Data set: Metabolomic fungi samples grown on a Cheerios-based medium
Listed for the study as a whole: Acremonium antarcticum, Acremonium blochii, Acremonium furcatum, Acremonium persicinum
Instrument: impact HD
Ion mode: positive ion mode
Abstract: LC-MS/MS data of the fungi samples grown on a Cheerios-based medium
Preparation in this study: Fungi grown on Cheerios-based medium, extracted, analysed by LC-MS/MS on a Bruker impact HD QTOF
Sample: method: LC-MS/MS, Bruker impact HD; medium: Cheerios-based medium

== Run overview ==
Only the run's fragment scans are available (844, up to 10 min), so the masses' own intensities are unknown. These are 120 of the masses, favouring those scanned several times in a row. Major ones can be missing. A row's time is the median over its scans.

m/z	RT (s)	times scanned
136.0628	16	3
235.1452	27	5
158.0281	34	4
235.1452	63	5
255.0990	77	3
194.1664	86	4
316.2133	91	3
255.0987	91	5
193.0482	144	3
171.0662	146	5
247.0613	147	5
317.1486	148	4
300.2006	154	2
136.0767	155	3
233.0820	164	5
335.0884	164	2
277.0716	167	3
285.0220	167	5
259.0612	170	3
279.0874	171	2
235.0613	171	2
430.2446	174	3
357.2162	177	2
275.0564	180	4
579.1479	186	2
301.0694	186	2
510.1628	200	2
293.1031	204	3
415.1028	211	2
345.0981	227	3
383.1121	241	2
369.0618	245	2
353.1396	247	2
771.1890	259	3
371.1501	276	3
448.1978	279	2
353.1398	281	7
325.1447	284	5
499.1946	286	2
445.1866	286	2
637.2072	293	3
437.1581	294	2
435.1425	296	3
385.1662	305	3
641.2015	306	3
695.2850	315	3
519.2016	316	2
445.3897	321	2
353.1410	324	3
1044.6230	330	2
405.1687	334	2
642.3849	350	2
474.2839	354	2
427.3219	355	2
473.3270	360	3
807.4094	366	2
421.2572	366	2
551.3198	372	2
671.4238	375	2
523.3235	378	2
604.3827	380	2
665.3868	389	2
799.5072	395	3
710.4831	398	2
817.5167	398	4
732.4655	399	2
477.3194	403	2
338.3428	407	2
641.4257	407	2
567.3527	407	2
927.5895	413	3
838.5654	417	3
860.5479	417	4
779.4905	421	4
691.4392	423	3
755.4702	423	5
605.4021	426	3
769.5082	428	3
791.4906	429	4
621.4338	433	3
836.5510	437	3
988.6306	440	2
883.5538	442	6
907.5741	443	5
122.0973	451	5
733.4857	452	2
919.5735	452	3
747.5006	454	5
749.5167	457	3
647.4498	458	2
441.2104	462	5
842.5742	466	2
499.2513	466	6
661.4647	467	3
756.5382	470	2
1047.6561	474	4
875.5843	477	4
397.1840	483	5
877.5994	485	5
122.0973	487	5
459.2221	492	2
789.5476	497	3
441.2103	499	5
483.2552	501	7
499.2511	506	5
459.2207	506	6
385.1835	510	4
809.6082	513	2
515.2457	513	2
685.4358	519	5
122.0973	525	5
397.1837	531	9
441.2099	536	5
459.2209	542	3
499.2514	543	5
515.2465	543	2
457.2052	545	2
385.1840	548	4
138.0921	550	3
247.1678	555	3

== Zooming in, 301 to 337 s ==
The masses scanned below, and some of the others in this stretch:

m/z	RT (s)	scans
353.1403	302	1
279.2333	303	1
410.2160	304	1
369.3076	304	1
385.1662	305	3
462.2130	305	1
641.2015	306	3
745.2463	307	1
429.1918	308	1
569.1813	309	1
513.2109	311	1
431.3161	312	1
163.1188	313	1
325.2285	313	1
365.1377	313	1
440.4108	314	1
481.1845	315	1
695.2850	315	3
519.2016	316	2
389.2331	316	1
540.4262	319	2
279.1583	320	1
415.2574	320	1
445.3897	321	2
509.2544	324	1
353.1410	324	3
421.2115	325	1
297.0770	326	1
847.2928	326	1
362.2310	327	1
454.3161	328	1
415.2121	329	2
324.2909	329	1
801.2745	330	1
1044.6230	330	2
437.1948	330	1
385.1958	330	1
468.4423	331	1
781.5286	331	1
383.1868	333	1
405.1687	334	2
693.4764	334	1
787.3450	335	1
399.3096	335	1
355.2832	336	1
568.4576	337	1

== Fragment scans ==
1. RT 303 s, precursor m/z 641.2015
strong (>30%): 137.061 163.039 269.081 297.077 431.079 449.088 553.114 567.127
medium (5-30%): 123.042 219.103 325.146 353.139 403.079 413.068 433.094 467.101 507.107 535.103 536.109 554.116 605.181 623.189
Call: Losses from the precursor: H2O to 623.189, 2 H2O to 605.181. Tentative formulas, best first: C31H33N2O13+ 0.20. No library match.

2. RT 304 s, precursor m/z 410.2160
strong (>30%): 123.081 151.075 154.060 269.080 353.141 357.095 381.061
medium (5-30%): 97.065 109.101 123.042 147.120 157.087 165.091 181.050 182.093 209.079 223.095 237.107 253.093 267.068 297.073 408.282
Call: Formula: undetermined. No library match.

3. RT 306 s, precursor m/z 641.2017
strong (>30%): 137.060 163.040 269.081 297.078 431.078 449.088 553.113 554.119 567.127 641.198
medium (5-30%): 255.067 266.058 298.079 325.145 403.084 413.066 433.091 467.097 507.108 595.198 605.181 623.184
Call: Losses from the precursor: 2 H2O to 605.181, CH2O2 to 595.198. Tentative formulas, best first: C36H33O11+ 0.37. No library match.

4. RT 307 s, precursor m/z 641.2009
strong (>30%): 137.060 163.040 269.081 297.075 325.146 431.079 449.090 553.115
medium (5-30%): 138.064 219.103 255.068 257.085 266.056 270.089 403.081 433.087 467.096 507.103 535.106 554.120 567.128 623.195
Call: Losses from the precursor: H2O to 623.195. Formula: undetermined. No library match.

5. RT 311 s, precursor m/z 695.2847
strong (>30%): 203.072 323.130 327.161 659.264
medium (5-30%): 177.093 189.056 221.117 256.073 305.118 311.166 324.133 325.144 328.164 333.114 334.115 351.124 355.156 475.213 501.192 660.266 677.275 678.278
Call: Losses from the precursor: H2O to 677.275, 2 H2O to 659.264. Tentative formulas, best first: C36H43N2O12+ 0.16. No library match.

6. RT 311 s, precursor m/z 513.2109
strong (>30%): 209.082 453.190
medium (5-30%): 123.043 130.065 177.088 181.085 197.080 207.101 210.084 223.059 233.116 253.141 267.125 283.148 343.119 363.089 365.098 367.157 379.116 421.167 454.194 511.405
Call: Tentative composition C28H33O9+. This scan alone may not settle the call.
Peaks: 453.190 C26H29O7+ (C2H4O2 lost); 421.167 C25H25O6+ (C3H8O3 lost); 367.157 C22H23O5+ (C6H10O4 lost); 343.119 C19H19O6+ (C9H14O3 lost); 283.148 C22H19+; 267.125 C14H19O5+; 233.116 C14H17O3+; 209.082 C11H13O4+
Structure candidates for C28H32O9 [M+H]+, most likely first: Citrifuran D, CCC=CC=CC1(C)OC(CC2CC3OC(C)C(C)c4c(C)c(O)c(C(=O)O)c(c43)O2)=C(C(=O)O)C1=O (0.24); none of these (0.76)

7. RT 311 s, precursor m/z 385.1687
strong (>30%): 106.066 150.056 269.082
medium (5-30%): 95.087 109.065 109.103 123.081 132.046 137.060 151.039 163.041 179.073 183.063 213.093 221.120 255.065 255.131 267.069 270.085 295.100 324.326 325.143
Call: Tentative composition C22H25O6+. This scan alone may not settle the call. Some main peaks are unassigned, so the spectrum may be mixed.

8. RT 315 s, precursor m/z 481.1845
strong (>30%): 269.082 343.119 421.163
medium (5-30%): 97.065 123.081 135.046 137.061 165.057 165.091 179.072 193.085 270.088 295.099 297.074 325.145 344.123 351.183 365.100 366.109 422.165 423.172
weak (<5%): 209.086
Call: Losses from the precursor: C2H4O2 to 421.163. Tentative formulas, best first: C22H29N2O10+ 0.08. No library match.

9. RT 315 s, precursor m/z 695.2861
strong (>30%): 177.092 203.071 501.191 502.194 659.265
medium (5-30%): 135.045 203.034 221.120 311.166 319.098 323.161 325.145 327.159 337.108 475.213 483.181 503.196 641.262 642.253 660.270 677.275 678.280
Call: Losses from the precursor: H2O to 677.275, 2 H2O to 659.265, 3 H2O to 641.262. Tentative formulas, best first: C36H43N2O12+ 0.15. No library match.

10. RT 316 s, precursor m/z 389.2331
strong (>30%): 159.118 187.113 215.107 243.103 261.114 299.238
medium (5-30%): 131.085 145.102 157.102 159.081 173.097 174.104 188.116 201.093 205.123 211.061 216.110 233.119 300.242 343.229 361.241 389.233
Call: Tentative composition C23H33O5+.
Peaks: 389.233 precursor; 361.241 C22H33O4+ (CO lost); 343.229 C22H31O3+ (CH2O2 lost); 299.238 C21H31O+ (C2H2O4 lost); 261.114 C15H17O4+ (C8H16O lost); 243.103 C15H15O3+ (C8H18O2 lost); 233.119 C14H17O3+ (C9H16O2 lost); 215.107 C14H15O2+ (C9H18O3 lost); 211.061 C10H11O5+ (C13H22 lost); 205.123 C13H17O2+ (C10H16O3 lost); 201.093 C13H13O2+ (C10H20O3 lost); 187.113 C13H15O+; 173.097 C12H13O+; 159.118 C12H15+; 159.081 C11H11O+; 157.102 C12H13+; 145.102 C11H13+; 131.085 C10H11+

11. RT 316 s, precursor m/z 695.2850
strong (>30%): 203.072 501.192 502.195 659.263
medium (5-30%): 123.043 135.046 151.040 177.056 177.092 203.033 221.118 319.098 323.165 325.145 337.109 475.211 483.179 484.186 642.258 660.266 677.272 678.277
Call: Losses from the precursor: H2O to 677.272, 2 H2O to 659.263. Tentative formulas, best first: C36H43N2O12+ 0.17. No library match.

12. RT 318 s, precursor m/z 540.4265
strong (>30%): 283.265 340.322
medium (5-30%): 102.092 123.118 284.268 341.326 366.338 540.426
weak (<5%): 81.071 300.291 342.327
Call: C31H58NO6+; most likely C31H57NO6 as [M+H]+. No structure assigned. Likely class: Fatty Acyls.
Peaks: 540.426 precursor; 366.338 C23H44NO2+ (C8H14O4 lost); 340.322 C21H42NO2+; 283.265 C18H35O2+; 123.118 C9H15+; 102.092 C5H12NO+
Structure candidates for C31H57NO6 [M+H]+, most likely first: CCCCCCCCCCCCCCCC(=O)OCCN1C(C)(C)CC(OC(=O)CCC(=O)O)CC1(C)C (in silico) (0.23); none of these (0.77)

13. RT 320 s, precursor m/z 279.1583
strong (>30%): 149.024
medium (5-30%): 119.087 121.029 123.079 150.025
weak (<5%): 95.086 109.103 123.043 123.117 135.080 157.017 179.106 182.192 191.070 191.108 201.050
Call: [M+H]+ of C16H22O4; a weak lead is Dibutyl phthalate, CCCCOC(=O)c1ccccc1C(=O)OCCCC or something close to it.
Peaks: 149.024 C8H5O3+ (C8H18O lost); 135.080 C9H11O+ (C7H12O3 lost); 121.029 C7H5O2+ (C9H18O2 lost); 119.087 C9H11+ (C7H12O4 lost)
Structure candidates for C16H22O4 [M+H]+, most likely first: Dibutyl phthalate, CCCCOC(=O)c1ccccc1C(=O)OCCCC (0.29); Octyl hydrogen phthalate, CCCCCCCCOC(=O)c1ccccc1C(=O)O (0.05); Butyl isobutyl phthalate, CCCCOC(=O)c1ccccc1C(=O)OCC(C)C (0.04); Diisobutyl phthalate, CC(C)COC(=O)c1ccccc1C(=O)OCC(C)C (0.04); none of these (0.58)

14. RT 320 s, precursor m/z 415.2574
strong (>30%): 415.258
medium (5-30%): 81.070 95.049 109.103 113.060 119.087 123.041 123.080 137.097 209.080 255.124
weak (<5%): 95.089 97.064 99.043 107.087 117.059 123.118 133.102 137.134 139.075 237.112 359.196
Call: Losses from the precursor: C4H8 to 359.196. Low-mass fragments fit 137.134 C10H17+, 119.087 C9H11+, 109.103 C8H13+, 107.087 C8H11+. Formula: undetermined. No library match.

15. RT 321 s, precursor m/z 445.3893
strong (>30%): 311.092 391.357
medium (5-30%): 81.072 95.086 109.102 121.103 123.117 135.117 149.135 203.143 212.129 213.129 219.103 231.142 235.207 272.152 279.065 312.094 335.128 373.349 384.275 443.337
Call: The ion is C26H53O5+. This scan alone may not settle the call. Some main peaks are unassigned, so the spectrum may be mixed.

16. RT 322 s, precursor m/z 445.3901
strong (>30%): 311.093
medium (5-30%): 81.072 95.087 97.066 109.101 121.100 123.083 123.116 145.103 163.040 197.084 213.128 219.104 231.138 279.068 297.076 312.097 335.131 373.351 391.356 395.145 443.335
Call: The ion is C26H53O5+. This scan alone may not settle the call. Some main peaks are unassigned, so the spectrum may be mixed.

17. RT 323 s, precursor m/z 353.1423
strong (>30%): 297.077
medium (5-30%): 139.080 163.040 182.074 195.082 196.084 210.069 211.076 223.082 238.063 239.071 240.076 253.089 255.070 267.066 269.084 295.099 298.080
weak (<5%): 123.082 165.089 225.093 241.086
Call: The ion is C21H21O5+.
Peaks: 297.077 C17H13O5+ (C4H8 lost); 295.099 C18H15O4+ (C3H6O lost); 269.084 C16H13O4+ (C5H8O lost); 267.066 C16H11O4+ (C5H10O lost); 255.070 C15H11O4+ (C6H10O lost); 253.089 C16H13O3+ (C5H8O2 lost); 241.086 C15H13O3+ (C6H8O2 lost); 239.071 C15H11O3+ (C6H10O2 lost); 225.093 C15H13O2+ (C6H8O3 lost); 211.076 C14H11O2+ (C7H10O3 lost); 195.082 C14H11O+ (C7H10O4 lost); 163.040 C9H7O3+ (C12H14O2 lost); 123.082 C8H11O+

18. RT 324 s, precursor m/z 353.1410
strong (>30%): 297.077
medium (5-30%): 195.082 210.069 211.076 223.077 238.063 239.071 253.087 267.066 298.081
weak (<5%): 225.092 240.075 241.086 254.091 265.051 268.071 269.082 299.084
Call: The ion is C21H21O5+.
Peaks: 297.077 C17H13O5+ (C4H8 lost); 267.066 C16H11O4+ (C5H10O lost); 253.087 C16H13O3+ (C5H8O2 lost); 239.071 C15H11O3+ (C6H10O2 lost); 225.092 C15H13O2+ (C6H8O3 lost); 223.077 C15H11O2+ (C6H10O3 lost); 211.076 C14H11O2+ (C7H10O3 lost); 195.082 C14H11O+ (C7H10O4 lost)

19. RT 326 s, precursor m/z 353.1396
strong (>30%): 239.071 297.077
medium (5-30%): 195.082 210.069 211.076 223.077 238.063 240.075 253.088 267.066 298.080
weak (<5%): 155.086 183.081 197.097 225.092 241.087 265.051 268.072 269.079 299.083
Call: The ion is C21H21O5+.
Peaks: 297.077 C17H13O5+ (C4H8 lost); 267.066 C16H11O4+ (C5H10O lost); 253.088 C16H13O3+ (C5H8O2 lost); 239.071 C15H11O3+ (C6H10O2 lost); 225.092 C15H13O2+ (C6H8O3 lost); 223.077 C15H11O2+ (C6H10O3 lost); 211.076 C14H11O2+ (C7H10O3 lost); 195.082 C14H11O+ (C7H10O4 lost)

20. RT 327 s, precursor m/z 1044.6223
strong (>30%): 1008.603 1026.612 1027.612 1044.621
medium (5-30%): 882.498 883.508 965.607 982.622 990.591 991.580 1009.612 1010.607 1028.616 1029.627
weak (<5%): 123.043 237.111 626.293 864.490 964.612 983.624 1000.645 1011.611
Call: Losses from the precursor: H2O to 1026.612, 2 H2O to 1008.603, 3 H2O to 990.591. Formula: undetermined. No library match.

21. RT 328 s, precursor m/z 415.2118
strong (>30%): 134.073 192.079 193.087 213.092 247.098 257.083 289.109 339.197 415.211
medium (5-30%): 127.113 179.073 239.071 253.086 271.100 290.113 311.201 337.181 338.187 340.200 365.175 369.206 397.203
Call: Tentative composition C24H31O6+.
Peaks: 415.211 precursor; 397.203 C24H29O5+ (H2O lost); 369.206 C23H29O4+ (CH2O2 lost); 365.175 C23H25O4+; 339.197 C22H27O3+ (C2H4O3 lost); 337.181 C22H25O3+ (C2H6O3 lost); 311.201 C21H27O2+ (C3H4O4 lost); 289.109 C16H17O5+ (C8H14O lost); 271.100 C16H15O4+ (C8H16O2 lost); 257.083 C15H13O4+ (C9H18O2 lost); 253.086 C16H13O3+ (C8H18O3 lost); 247.098 C14H15O4+ (C10H16O2 lost); 239.071 C15H11O3+ (C9H20O3 lost); 213.092 C14H13O2+; 193.087 C11H13O3+; 179.073 C10H11O3+; 127.113 C8H15O+

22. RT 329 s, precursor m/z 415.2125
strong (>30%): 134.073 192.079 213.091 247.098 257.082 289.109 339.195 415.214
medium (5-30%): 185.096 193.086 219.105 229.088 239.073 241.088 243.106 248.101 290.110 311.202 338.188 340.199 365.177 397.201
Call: Tentative composition C24H31O6+.
Peaks: 415.214 precursor; 397.201 C24H29O5+ (H2O lost); 365.177 C23H25O4+; 339.195 C22H27O3+ (C2H4O3 lost); 311.202 C21H27O2+ (C3H4O4 lost); 289.109 C16H17O5+ (C8H14O lost); 257.082 C15H13O4+ (C9H18O2 lost); 247.098 C14H15O4+ (C10H16O2 lost); 243.106 C15H15O3+ (C9H16O3 lost); 241.088 C15H13O3+ (C9H18O3 lost); 239.073 C15H11O3+ (C9H20O3 lost); 229.088 C14H13O3+ (C10H18O3 lost); 219.105 C13H15O3+ (C11H16O3 lost); 213.091 C14H13O2+; 193.086 C11H13O3+; 185.096 C13H13O+

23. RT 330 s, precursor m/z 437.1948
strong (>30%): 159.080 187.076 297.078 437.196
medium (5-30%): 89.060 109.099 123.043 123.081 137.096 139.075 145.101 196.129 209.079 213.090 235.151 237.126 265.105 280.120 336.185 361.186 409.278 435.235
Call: Tentative composition C24H30NaO6+. Another ion of the same compound would help confirm this.
Peaks: 437.196 precursor; 361.186 C24H25O3+; 237.126 C15H18NaO+; 235.151 C18H19+; 209.079 C9H14NaO4+; 123.081 C8H11O+

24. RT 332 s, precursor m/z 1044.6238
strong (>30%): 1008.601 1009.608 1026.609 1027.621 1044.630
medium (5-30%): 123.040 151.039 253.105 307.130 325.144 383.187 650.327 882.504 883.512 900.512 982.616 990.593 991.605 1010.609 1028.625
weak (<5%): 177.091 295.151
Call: Losses from the precursor: H2O to 1026.609, 2 H2O to 1008.601. Formula: undetermined. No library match.

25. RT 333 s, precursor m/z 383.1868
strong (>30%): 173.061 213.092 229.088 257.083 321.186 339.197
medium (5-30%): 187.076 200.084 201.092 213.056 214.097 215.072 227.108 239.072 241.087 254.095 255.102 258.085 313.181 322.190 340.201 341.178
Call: [M+H]+ of C23H26O5; a weak lead is Monascorubrin, CC=CC1=CC2=CC3=C(C(=O)CCCCCCC)C(=O)OC3(C)C(=O)C2=CO1 or something close to it.
Peaks: 341.178 C21H25O4+ (C2H2O lost); 339.197 C22H27O3+ (CO2 lost); 321.186 C22H25O2+ (CH2O3 lost); 313.181 C20H25O3+ (C3H2O2 lost); 257.083 C15H13O4+ (C8H14O lost); 255.102 C16H15O3+ (C7H12O2 lost); 241.087 C15H13O3+ (C8H14O2 lost); 239.072 C15H11O3+ (C8H16O2 lost); 229.088 C14H13O3+ (C9H14O2 lost); 227.108 C15H15O2+ (C8H12O3 lost); 215.072 C13H11O3+ (C10H16O2 lost); 213.092 C14H13O2+ (C9H14O3 lost); 213.056 C13H9O3+ (C10H18O2 lost); 201.092 C13H13O2+ (C10H14O3 lost); 187.076 C12H11O2+ (C11H16O3 lost); 173.061 C11H9O2+
Structure candidates for C23H26O5 [M+H]+, most likely first: Monascorubrin, CC=CC1=CC2=CC3=C(C(=O)CCCCCCC)C(=O)OC3(C)C(=O)C2=CO1 (0.39); none of these (0.61)

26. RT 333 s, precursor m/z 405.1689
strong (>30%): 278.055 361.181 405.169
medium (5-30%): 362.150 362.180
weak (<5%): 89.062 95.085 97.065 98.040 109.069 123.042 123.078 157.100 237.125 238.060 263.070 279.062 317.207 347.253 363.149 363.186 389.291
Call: Elutes with scan 25, and the two masses fit one molecule, C23H26O5, as [M+H]+ there and [M+Na]+ here. [M+Na]+ of C23H26O5; a weak lead is Monascorubrin, CC=CC1=CC2=CC3=C(C(=O)CCCCCCC)C(=O)OC3(C)C(=O)C2=CO1 or something close to it. Another ion of the same compound would help confirm this.
Peaks: 405.169 precursor; 361.181 C22H26NaO3+ (CO2 lost); 279.062 C15H12NaO4+ (C8H14O lost)

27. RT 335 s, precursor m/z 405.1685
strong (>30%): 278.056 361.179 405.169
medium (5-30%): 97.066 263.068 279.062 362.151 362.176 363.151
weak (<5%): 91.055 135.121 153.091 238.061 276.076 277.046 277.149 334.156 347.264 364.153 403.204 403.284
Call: Elutes with scan 25, and the two masses fit one molecule, C23H26O5, as [M+H]+ there and [M+Na]+ here. That would make the ion C23H26NaO5+.
Peaks: 405.169 precursor; 361.179 C22H26NaO3+ (CO2 lost); 279.062 C15H12NaO4+ (C8H14O lost); 263.068 C15H12NaO3+ (C8H14O2 lost); 97.066 C6H9O+

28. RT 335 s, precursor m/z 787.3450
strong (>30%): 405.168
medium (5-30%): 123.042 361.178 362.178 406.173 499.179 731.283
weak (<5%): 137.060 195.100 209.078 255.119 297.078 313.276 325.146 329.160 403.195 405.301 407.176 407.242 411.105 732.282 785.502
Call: Appears at about the same time as scan 25, and together they fit one molecule, C23H26O5, as [M+H]+ there and [2M+Na]+ here. That would make the ion C46H52NaO10+.
Peaks: 731.283 C42H44NaO10+ (C4H8 lost); 361.178 C22H26NaO3+; 209.078 C9H14NaO4+; 195.100 C9H16NaO3+

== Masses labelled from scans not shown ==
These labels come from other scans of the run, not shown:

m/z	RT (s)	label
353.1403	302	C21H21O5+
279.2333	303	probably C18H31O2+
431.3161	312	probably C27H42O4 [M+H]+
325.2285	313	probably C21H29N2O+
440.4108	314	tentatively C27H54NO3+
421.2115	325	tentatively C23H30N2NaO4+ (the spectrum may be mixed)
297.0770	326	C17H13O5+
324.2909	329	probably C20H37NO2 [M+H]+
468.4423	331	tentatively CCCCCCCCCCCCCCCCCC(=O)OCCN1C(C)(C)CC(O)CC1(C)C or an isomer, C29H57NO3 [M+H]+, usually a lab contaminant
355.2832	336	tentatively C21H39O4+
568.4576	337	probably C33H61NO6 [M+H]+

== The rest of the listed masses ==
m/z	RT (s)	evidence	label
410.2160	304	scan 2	unlabelled
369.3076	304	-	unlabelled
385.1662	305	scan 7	tentatively C22H25O6+ (the spectrum may be mixed)
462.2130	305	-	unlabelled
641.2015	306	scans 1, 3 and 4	unlabelled
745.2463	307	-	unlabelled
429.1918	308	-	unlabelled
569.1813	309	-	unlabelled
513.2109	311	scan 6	tentatively C28H33O9+
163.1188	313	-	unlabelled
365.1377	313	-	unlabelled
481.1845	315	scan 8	unlabelled
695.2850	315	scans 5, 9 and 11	unlabelled
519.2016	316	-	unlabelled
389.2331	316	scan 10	tentatively C23H33O5+
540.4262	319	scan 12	probably C31H57NO6 [M+H]+
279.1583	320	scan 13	tentatively Dibutyl phthalate or an isomer, C16H22O4 [M+H]+, usually a lab contaminant
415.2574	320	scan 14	unlabelled
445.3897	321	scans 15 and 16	probably C26H53O5+ (the spectrum may be mixed)
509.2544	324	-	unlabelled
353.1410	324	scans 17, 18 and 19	C21H21O5+
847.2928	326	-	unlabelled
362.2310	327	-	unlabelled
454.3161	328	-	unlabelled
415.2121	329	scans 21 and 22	tentatively C24H31O6+
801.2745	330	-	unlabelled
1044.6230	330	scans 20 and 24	unlabelled
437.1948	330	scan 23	tentatively C24H30NaO6+
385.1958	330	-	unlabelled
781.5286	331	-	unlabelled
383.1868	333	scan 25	tentatively Monascorubrin or an isomer, C23H26O5 [M+H]+
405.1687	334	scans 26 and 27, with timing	probably [M+Na]+ of the molecule that gives 383.1868 (tentatively Monascorubrin or an isomer)
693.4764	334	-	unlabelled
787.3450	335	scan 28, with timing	probably [2M+Na]+ of the molecule that gives 383.1868 (tentatively Monascorubrin or an isomer)
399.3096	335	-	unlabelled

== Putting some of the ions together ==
- At 333 s, 3 masses probably come from one molecule, tentatively Monascorubrin or an isomer (C23H26O5): 383.1868 [M+H]+, 405.1687 [M+Na]+ and 787.3450 [2M+Na]+.